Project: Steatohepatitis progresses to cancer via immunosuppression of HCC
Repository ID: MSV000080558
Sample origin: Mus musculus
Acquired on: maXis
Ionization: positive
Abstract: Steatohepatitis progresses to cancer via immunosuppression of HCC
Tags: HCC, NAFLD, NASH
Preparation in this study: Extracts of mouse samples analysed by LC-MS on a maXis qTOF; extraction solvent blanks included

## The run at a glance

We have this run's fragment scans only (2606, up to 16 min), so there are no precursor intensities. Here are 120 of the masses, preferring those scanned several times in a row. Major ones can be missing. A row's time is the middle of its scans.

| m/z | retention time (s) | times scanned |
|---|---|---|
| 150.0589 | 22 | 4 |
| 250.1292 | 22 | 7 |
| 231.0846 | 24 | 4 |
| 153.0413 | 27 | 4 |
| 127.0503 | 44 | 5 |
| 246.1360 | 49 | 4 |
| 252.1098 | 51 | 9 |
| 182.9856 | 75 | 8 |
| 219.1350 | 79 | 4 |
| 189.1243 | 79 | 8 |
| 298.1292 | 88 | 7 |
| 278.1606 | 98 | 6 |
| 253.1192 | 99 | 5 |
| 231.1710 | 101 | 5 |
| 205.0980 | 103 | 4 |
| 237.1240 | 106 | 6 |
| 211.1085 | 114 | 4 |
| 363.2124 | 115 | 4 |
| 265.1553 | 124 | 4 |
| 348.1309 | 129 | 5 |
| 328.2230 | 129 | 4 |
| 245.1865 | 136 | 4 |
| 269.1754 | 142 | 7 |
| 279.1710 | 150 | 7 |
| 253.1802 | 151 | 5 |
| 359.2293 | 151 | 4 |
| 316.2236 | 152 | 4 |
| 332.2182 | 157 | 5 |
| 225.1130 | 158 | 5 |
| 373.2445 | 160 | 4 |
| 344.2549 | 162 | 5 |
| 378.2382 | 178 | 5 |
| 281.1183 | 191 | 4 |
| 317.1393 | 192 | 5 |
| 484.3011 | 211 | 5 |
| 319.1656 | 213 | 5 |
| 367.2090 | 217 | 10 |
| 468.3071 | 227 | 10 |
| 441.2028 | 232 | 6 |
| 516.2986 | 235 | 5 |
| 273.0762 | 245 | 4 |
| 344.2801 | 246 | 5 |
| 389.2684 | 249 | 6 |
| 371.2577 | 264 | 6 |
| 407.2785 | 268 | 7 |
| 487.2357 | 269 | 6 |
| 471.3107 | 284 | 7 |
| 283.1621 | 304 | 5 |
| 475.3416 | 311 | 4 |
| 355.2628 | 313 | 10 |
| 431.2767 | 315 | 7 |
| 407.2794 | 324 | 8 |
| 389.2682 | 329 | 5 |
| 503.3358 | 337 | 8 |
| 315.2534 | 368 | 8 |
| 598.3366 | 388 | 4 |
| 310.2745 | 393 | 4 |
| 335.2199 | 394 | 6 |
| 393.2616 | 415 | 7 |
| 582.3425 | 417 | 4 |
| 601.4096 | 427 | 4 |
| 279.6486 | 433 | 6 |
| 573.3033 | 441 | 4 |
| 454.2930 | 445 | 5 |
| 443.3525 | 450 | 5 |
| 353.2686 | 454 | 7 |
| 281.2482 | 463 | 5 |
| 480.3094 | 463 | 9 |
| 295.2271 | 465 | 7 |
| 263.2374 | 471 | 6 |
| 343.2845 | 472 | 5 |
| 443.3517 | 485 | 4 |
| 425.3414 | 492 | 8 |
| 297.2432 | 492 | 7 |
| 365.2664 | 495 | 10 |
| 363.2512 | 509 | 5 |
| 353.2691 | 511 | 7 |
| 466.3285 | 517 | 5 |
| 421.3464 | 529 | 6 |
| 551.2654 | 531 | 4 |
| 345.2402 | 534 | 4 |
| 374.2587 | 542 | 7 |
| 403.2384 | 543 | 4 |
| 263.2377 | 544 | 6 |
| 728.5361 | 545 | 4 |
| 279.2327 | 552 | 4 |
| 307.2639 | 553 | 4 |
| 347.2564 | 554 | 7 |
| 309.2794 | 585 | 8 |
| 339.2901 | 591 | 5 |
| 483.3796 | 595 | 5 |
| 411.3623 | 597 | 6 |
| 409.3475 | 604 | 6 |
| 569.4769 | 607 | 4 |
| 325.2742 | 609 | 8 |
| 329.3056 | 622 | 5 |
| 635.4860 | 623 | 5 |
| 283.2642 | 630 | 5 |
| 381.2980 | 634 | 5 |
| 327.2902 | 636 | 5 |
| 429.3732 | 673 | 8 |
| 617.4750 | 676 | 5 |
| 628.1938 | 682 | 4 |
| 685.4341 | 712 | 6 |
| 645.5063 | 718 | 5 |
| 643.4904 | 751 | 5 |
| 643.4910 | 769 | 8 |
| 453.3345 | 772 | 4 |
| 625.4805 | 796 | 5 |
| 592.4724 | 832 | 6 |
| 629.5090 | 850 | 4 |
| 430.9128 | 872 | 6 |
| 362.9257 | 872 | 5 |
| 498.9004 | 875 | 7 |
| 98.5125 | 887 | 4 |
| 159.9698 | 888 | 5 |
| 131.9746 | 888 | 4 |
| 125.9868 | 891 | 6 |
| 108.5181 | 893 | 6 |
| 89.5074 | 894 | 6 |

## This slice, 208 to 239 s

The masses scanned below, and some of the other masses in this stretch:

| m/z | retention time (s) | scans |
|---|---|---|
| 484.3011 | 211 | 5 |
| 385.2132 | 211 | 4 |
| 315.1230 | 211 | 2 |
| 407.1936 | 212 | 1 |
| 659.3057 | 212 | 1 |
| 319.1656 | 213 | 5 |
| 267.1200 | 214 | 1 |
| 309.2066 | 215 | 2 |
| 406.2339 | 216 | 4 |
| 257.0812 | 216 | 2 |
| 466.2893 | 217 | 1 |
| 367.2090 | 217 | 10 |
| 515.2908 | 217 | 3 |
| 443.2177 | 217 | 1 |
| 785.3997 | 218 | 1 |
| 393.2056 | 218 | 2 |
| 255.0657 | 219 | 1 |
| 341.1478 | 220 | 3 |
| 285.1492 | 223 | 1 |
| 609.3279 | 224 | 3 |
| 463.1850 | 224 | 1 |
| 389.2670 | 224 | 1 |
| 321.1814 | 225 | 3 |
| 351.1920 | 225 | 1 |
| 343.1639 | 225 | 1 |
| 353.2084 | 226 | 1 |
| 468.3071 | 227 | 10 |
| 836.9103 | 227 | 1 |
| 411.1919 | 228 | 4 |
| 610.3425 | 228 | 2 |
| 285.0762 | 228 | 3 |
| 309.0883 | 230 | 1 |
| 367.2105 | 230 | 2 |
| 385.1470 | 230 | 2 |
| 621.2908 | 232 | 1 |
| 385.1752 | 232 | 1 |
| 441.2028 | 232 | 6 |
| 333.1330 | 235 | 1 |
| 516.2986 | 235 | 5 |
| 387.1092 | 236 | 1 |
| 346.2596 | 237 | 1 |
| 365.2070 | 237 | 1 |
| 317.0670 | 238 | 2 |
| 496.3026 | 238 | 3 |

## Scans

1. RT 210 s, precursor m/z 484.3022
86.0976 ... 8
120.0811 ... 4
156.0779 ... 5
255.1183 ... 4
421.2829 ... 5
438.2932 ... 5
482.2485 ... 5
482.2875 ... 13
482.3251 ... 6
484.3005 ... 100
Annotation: Fragments with one fitting formula: 120.0811 C8H10N+, 86.0976 C5H12N+. Often a marker: 120.0811 (phenylalanine immonium), 86.0976 (leucine or isoleucine immonium); isomers are possible. Formula: undetermined. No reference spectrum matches.

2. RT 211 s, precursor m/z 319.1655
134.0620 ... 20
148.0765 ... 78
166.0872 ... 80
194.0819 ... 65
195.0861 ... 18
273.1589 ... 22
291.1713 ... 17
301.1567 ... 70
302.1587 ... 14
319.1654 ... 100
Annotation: Likely formula C17H22N2O4 ([M+H]+, ion C17H23N2O4+).
Peak formulas, by exact mass:
- 319.1654 C17H23N2O4+ (precursor)
- 301.1567 C17H21N2O3+ (loss of H2O)
- 291.1713 C16H23N2O3+ (loss of CO)
- 273.1589 C16H21N2O2+ (loss of CH2O2)
- 194.0819 C10H12NO3+ (loss of C7H11NO)
- 166.0872 C9H12NO2+ (loss of C8H11NO2)
- 148.0765 C9H10NO+ (loss of C8H13NO3)

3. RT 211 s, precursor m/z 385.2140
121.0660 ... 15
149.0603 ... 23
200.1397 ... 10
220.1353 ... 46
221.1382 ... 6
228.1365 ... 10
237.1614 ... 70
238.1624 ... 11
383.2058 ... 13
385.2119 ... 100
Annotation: Best ion formula, uncertain: C22H29N2O4+.
Peak formulas, by exact mass:
- 237.1614 C13H21N2O2+ (loss of C9H8O2)
- 220.1353 C13H18NO2+ (loss of C9H11NO2)
- 149.0603 C9H9O2+
- 121.0660 C8H9O+

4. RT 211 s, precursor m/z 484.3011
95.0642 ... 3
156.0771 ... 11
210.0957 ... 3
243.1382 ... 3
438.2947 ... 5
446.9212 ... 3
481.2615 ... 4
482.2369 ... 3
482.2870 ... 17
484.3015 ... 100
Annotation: Losses from the precursor: CH2O2 to 438.2947. Formula: undetermined. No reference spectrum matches.

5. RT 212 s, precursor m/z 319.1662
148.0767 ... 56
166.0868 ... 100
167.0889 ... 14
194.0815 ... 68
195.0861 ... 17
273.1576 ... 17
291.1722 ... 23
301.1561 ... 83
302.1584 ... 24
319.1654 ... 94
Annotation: Likely formula C17H22N2O4 ([M+H]+, ion C17H23N2O4+).
Peak formulas, by exact mass:
- 319.1654 C17H23N2O4+ (precursor)
- 301.1561 C17H21N2O3+ (loss of H2O)
- 291.1722 C16H23N2O3+ (loss of CO)
- 194.0815 C10H12NO3+ (loss of C7H11NO)
- 166.0868 C9H12NO2+ (loss of C8H11NO2)
- 148.0767 C9H10NO+ (loss of C8H13NO3)

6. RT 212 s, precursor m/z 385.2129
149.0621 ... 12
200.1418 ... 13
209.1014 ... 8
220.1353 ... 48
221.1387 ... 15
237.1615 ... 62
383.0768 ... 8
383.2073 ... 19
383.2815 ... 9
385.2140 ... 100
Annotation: Best ion formula, uncertain: C22H29N2O4+.
Peak formulas, by exact mass:
- 385.2140 C22H29N2O4+ (precursor)
- 237.1615 C13H21N2O2+ (loss of C9H8O2)
- 220.1353 C13H18NO2+ (loss of C9H11NO2)

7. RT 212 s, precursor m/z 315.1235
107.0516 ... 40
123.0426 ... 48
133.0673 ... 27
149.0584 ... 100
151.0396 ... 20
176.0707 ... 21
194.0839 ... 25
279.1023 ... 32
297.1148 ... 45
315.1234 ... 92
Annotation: Likely formula C18H18O5 ([M+H]+, ion C18H19O5+).

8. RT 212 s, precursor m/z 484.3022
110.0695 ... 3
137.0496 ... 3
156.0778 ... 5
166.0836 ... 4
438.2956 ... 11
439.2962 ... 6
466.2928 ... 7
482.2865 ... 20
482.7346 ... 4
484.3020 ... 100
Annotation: Losses from the precursor: H2O to 466.2928, CH2O2 to 438.2956. Candidate ion formulas, none certain: C24H42N3O7+ 0.51. If right, neutral C24H41N3O7, [M+H]+. If C24H42N3O7+: fragments: 466.2928 C24H40N3O6+, 438.2956 C23H40N3O5+, 166.0836 C4H12N3O4+, 156.0778 C6H10N3O2+. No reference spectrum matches.

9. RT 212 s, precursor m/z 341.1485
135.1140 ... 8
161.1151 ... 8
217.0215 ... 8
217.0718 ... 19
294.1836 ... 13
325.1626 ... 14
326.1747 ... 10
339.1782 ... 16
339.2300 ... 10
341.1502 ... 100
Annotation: Best ion formula, uncertain: C17H22N2NaO4+. This ion alone may not settle the call.

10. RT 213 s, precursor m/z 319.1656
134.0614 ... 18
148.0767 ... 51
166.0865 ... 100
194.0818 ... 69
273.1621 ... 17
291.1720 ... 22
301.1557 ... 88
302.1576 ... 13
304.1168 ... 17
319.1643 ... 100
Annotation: Likely formula C17H22N2O4 ([M+H]+, ion C17H23N2O4+).
Peak formulas, by exact mass:
- 319.1643 C17H23N2O4+ (precursor)
- 301.1557 C17H21N2O3+ (loss of H2O)
- 291.1720 C16H23N2O3+ (loss of CO)
- 273.1621 C16H21N2O2+ (loss of CH2O2)
- 194.0818 C10H12NO3+ (loss of C7H11NO)
- 166.0865 C9H12NO2+ (loss of C8H11NO2)
- 148.0767 C9H10NO+ (loss of C8H13NO3)
- 134.0614 C8H8NO+ (loss of C9H15NO3)

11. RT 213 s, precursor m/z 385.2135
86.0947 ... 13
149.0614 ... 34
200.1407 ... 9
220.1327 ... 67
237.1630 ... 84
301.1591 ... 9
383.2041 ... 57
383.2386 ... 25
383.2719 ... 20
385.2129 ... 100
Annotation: Best ion formula, uncertain: C22H29N2O4+. This scan alone may not settle the call.
Peak formulas, by exact mass:
- 385.2129 C22H29N2O4+ (precursor)
- 237.1630 C18H21+ (loss of C4H8N2O4)
- 220.1327 C13H18NO2+ (loss of C9H11NO2)
- 149.0614 C9H9O2+

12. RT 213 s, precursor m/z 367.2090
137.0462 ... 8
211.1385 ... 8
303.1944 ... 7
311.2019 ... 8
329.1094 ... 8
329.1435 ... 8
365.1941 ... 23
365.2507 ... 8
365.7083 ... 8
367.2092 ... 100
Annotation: Best ion formula, uncertain: C20H31O6+. This scan alone may not settle the call.

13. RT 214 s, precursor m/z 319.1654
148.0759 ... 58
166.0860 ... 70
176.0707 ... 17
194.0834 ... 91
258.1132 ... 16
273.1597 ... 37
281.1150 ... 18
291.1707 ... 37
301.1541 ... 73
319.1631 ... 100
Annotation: Likely formula C17H22N2O4 ([M+H]+, ion C17H23N2O4+).
Peak formulas, by exact mass:
- 319.1631 C17H23N2O4+ (precursor)
- 301.1541 C17H21N2O3+ (loss of H2O)
- 291.1707 C16H23N2O3+ (loss of CO)
- 273.1597 C16H21N2O2+ (loss of CH2O2)
- 258.1132 C15H16NO3+ (loss of C2H7NO)
- 194.0834 C10H12NO3+ (loss of C7H11NO)
- 176.0707 C10H10NO2+ (loss of C7H13NO2)
- 166.0860 C9H12NO2+ (loss of C8H11NO2)
- 148.0759 C9H10NO+ (loss of C8H13NO3)

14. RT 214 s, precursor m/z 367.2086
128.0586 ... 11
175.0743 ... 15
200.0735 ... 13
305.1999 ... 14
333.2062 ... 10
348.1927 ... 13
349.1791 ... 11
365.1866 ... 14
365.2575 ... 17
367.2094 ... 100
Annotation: Best ion formula, uncertain: C20H31O6+. This scan alone may not settle the call.

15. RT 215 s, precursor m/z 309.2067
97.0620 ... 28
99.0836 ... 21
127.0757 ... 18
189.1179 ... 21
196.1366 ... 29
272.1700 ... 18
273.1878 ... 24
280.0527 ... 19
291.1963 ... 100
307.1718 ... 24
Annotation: Losses from the precursor: H2O to 291.1963, 2 H2O to 273.1878. Candidate ion formulas, none certain: C18H29O4+ 0.79. If right, neutral C18H28O4, [M+H]+. If C18H29O4+: fragments: 291.1963 C18H27O3+, 273.1878 C18H25O2+, 127.0757 C7H11O2+. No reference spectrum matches.

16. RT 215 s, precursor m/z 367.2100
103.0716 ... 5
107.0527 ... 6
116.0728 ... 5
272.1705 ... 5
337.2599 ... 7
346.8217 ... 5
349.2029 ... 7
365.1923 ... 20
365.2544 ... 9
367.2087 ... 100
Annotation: Best ion formula, uncertain: C20H31O6+. This scan alone may not settle the call.

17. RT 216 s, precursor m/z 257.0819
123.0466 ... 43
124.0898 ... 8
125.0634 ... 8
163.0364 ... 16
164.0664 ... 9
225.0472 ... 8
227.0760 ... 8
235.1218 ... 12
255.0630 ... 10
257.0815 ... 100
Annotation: Best ion formula, uncertain: C15H13O4+.

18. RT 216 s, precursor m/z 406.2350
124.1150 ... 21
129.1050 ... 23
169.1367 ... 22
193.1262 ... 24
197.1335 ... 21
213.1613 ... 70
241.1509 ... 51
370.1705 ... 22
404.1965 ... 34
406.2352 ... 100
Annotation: Best ion formula, uncertain: C21H32N3O5+. This scan alone may not settle the call.

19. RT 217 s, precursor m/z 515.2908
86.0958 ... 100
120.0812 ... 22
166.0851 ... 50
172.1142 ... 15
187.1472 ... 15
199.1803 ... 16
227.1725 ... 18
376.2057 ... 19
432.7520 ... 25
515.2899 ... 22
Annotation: Fragments with one fitting formula: 120.0812 C8H10N+, 86.0958 C5H12N+. Often a marker: 120.0812 (phenylalanine immonium), 86.0958 (leucine or isoleucine immonium); isomers are possible. Formula: undetermined. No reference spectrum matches.

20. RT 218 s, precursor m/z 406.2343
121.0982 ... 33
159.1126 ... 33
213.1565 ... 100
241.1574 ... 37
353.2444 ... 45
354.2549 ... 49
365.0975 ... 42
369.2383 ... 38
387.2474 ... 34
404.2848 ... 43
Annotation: Best ion formula, uncertain: C21H32N3O5+. This scan alone may not settle the call. Much of the strong signal is not assigned to this ion.

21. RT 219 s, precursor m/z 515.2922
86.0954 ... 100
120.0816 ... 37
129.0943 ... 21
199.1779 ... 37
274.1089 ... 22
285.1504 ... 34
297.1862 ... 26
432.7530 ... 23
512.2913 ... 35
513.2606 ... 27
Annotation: Fragments with one fitting formula: 120.0816 C8H10N+, 86.0954 C5H12N+. Often a marker: 120.0816 (phenylalanine immonium), 86.0954 (leucine or isoleucine immonium); isomers are possible. Formula: undetermined. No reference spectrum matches.

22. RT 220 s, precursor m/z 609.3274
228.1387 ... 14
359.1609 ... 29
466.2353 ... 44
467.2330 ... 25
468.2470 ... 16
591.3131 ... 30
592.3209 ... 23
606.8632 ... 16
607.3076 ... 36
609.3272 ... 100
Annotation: Likely formula C33H44N4O7 ([M+H]+, ion C33H45N4O7+). Class: Tetrapyrroles and derivatives.
Peak formulas, by exact mass:
- 609.3272 C33H45N4O7+ (precursor)
- 468.2470 C26H34N3O5+ (loss of C7H11NO2)
- 359.1609 C19H23N2O5+
- 228.1387 C15H18NO+

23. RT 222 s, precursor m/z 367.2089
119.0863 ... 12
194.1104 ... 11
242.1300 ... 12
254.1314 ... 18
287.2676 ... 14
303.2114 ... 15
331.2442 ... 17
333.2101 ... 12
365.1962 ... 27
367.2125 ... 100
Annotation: Best ion formula, uncertain: C20H31O6+. This scan alone may not settle the call.

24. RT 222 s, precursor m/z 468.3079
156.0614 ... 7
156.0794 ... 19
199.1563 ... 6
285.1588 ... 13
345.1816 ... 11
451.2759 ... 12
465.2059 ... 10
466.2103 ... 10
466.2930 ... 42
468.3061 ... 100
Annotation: Best ion formula, uncertain: C24H42N3O6+. This scan alone may not settle the call.

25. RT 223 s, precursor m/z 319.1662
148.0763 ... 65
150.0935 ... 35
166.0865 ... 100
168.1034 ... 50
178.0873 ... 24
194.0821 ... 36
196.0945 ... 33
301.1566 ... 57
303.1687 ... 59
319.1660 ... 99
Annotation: Likely formula C17H22N2O4 ([M+H]+, ion C17H23N2O4+).
Chance of each structure for C17H22N2O4 [M+H]+:
- CCc1c(Cc2[nH]c(C(=O)O)c(C)c2CC)[nH]c(C(=O)O)c1C 38%
- not listed 62%
Peak formulas, by exact mass:
- 319.1660 C17H23N2O4+ (precursor)
- 301.1566 C17H21N2O3+ (loss of H2O)
- 194.0821 C10H12NO3+ (loss of C7H11NO)
- 178.0873 C10H12NO2+ (loss of C7H11NO2)
- 168.1034 C9H14NO2+ (loss of C8H9NO2)
- 166.0865 C9H12NO2+ (loss of C8H11NO2)
- 148.0763 C9H10NO+ (loss of C8H13NO3)

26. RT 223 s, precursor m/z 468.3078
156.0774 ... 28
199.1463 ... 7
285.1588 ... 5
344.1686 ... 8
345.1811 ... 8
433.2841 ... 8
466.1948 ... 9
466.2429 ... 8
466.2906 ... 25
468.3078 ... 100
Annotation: Best ion formula, uncertain: C24H42N3O6+. This scan alone may not settle the call.

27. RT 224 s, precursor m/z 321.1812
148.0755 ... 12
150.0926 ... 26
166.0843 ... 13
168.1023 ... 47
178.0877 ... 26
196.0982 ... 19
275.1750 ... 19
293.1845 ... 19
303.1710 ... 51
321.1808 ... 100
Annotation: Likely formula C17H24N2O4 ([M+H]+, ion C17H25N2O4+).
Peak formulas, by exact mass:
- 321.1808 C17H25N2O4+ (precursor)
- 303.1710 C17H23N2O3+ (loss of H2O)
- 293.1845 C16H25N2O3+ (loss of CO)
- 275.1750 C16H23N2O2+ (loss of CH2O2)
- 196.0982 C10H14NO3+ (loss of C7H11NO)
- 178.0877 C10H12NO2+ (loss of C7H13NO2)
- 168.1023 C9H14NO2+ (loss of C8H11NO2)
- 150.0926 C9H12NO+ (loss of C8H13NO3)
- 148.0755 C9H10NO+ (loss of C8H15NO3)

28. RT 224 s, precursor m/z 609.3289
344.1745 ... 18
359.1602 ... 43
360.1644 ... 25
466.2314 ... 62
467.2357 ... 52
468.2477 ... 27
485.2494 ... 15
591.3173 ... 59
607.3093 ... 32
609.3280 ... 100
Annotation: Likely formula C33H44N4O7 ([M+H]+, ion C33H45N4O7+).
Peak formulas, by exact mass:
- 609.3280 C33H45N4O7+ (precursor)
- 591.3173 C33H43N4O6+ (loss of H2O)
- 468.2477 C26H34N3O5+ (loss of C7H11NO2)
- 467.2357 C30H31N2O3+
- 466.2314 C26H32N3O5+ (loss of C7H13NO2)
- 344.1745 C22H22N3O+

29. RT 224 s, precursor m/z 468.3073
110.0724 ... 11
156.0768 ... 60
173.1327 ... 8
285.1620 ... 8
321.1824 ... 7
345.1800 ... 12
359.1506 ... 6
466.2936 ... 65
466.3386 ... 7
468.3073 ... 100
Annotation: Best ion formula, uncertain: C24H42N3O6+. This scan alone may not settle the call.

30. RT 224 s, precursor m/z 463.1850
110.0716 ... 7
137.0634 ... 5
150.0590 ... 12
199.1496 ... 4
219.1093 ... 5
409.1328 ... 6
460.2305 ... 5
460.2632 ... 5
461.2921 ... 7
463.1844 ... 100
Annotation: Ion formula C24H28N2NaO6+; adduct and structure open. This ion alone may not settle the call.

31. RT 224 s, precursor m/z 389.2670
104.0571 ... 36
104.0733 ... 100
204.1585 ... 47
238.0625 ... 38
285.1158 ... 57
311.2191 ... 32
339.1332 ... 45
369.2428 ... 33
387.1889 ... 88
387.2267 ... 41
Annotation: Losses from the precursor: C6H6 to 311.2191. Formula: undetermined. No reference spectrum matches.

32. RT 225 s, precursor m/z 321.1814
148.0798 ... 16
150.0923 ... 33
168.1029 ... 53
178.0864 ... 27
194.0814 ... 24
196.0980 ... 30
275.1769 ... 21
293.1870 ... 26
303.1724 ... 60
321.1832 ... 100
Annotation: Likely formula C17H24N2O4 ([M+H]+, ion C17H25N2O4+).
Peak formulas, by exact mass:
- 321.1832 C17H25N2O4+ (precursor)
- 303.1724 C17H23N2O3+ (loss of H2O)
- 293.1870 C16H25N2O3+ (loss of CO)
- 275.1769 C16H23N2O2+ (loss of CH2O2)
- 196.0980 C10H14NO3+ (loss of C7H11NO)
- 194.0814 C10H12NO3+ (loss of C7H13NO)
- 178.0864 C10H12NO2+ (loss of C7H13NO2)
- 168.1029 C9H14NO2+ (loss of C8H11NO2)
- 150.0923 C9H12NO+ (loss of C8H13NO3)

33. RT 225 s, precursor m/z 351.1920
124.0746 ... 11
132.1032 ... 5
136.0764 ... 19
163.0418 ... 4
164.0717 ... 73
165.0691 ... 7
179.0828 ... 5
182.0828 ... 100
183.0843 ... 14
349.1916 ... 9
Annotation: Likely formula C18H26N2O5 ([M+H]+, ion C18H27N2O5+). This scan alone may not settle the call.
Chance of each structure for C18H26N2O5 [M+H]+:
- CN(C)c1ccc(C(=O)OCC(=O)NC2CCCCC(O)C2)cc1O (in silico) 8%
- CC(=O)c1c(C)[nH]c(C(=O)OC(C)C(=O)N2CC(C)OC(C)C2)c1C 4%
- not listed 88%
Peak formulas, by exact mass:
- 182.0828 C9H12NO3+ (loss of C9H15NO2)
- 179.0828 C9H11N2O2+ (loss of C9H16O3)
- 165.0691 C13H9+
- 164.0717 C9H10NO2+ (loss of C9H17NO3)
- 136.0764 C8H10NO+
- 132.1032 C6H14NO2+
- 124.0746 C7H10NO+

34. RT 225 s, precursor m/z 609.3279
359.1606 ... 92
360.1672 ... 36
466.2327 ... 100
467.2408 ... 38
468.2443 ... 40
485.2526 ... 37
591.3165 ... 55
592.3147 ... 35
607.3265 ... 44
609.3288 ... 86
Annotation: Likely formula C33H44N4O7 ([M+H]+, ion C33H45N4O7+). Class: Tetrapyrroles and derivatives. This scan alone may not settle the call.
Peak formulas, by exact mass:
- 609.3288 C33H45N4O7+ (precursor)
- 591.3165 C33H43N4O6+ (loss of H2O)
- 485.2526 C28H37O7+ (loss of C5H8N4)
- 467.2408 C28H35O6+ (loss of C5H10N4O)
- 466.2327 C26H32N3O5+ (loss of C7H13NO2)
- 359.1606 C19H23N2O5+

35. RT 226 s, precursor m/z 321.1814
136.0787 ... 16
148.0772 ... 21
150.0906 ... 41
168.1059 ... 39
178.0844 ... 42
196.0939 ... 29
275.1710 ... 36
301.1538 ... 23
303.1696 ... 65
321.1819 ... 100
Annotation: Ion formula C17H25N2O4+; adduct and structure open. This scan alone may not settle the call.

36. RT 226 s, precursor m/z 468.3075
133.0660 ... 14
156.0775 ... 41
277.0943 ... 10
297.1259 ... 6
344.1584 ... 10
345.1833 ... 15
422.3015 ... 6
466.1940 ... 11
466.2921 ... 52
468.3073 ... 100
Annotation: Best ion formula, uncertain: C24H42N3O6+. This scan alone may not settle the call.

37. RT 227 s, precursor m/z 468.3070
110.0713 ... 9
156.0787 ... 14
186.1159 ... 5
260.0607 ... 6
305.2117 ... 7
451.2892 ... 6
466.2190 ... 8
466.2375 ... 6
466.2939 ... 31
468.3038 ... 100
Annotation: Best ion formula, uncertain: C24H42N3O6+. This scan alone may not settle the call.

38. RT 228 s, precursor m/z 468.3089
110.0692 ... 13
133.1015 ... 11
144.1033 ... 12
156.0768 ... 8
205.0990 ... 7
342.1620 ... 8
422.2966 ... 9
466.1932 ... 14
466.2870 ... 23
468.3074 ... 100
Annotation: Best ion formula, uncertain: C24H42N3O6+. This scan alone may not settle the call.

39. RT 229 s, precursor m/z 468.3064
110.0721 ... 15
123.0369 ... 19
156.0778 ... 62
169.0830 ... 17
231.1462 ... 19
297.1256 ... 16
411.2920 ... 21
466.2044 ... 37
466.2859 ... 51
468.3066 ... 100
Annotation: Best ion formula, uncertain: C24H42N3O6+. This scan alone may not settle the call.

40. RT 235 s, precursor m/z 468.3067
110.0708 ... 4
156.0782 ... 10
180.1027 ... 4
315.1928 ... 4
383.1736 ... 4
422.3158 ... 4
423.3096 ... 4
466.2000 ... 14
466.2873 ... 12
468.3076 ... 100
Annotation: Best ion formula, uncertain: C24H42N3O6+. This scan alone may not settle the call.

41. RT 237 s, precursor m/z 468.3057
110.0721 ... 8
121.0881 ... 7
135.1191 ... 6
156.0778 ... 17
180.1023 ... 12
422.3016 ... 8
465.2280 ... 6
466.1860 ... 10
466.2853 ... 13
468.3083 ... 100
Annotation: Best ion formula, uncertain: C24H42N3O6+. This scan alone may not settle the call.
Peak formulas, by exact mass:
- 468.3083 C24H42N3O6+ (precursor)
- 422.3016 C23H40N3O4+ (loss of CH2O2)
- 180.1023 C10H14NO2+
- 156.0778 C6H10N3O2+
- 110.0721 C5H8N3+

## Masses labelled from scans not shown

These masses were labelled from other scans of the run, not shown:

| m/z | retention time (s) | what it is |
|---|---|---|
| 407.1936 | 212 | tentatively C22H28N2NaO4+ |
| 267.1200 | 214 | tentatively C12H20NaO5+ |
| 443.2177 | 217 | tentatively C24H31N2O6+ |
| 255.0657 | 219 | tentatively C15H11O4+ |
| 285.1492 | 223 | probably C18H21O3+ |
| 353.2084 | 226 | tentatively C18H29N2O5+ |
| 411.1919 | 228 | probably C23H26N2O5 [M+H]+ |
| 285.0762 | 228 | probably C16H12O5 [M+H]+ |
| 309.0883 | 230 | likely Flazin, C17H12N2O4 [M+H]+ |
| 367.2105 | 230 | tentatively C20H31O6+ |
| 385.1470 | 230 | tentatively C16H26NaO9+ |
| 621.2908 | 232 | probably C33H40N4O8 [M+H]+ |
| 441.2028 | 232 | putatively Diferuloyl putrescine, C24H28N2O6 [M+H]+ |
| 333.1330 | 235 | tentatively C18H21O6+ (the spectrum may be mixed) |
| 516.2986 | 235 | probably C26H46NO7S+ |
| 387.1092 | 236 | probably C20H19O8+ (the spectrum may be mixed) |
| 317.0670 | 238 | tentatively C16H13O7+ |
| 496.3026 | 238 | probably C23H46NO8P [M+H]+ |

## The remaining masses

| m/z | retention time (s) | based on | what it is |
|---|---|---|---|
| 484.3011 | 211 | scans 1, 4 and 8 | unknown |
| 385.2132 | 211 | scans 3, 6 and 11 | tentatively C22H29N2O4+ |
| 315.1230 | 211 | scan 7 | probably C18H18O5 [M+H]+ |
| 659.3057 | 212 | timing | probably [2M+Na]+ of the molecule that gives 319.1656 (C17H22N2O4) |
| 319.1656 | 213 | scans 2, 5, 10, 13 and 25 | probably C17H22N2O4 [M+H]+ |
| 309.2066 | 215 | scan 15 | unknown |
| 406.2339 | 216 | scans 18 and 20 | tentatively C21H32N3O5+ |
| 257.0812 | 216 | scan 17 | tentatively C15H13O4+ |
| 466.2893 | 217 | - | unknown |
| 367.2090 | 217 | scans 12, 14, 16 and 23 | tentatively C20H31O6+ |
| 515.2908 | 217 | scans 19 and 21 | unknown |
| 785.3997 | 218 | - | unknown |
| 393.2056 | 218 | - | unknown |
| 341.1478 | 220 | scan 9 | tentatively C17H22N2NaO4+ |
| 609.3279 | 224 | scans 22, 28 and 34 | probably C33H44N4O7 [M+H]+ |
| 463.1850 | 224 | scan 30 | probably C24H28N2NaO6+ |
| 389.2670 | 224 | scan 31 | unknown |
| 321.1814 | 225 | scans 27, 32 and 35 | probably C17H24N2O4 [M+H]+ |
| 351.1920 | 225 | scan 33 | probably C18H26N2O5 [M+H]+ |
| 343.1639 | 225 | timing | probably [M+Na]+ of the molecule that gives 321.1814 (C17H24N2O4) |
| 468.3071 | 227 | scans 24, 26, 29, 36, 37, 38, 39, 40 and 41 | tentatively C24H42N3O6+ |
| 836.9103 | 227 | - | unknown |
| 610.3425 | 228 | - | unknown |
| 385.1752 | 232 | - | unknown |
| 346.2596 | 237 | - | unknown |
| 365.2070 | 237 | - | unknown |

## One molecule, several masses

- At 213 s, 2 masses probably come from one molecule, C17H22N2O4: 319.1656 [M+H]+ and 659.3057 [2M+Na]+.
- At 225 s, 2 masses probably come from one molecule, C17H24N2O4: 321.1814 [M+H]+ and 343.1639 [M+Na]+.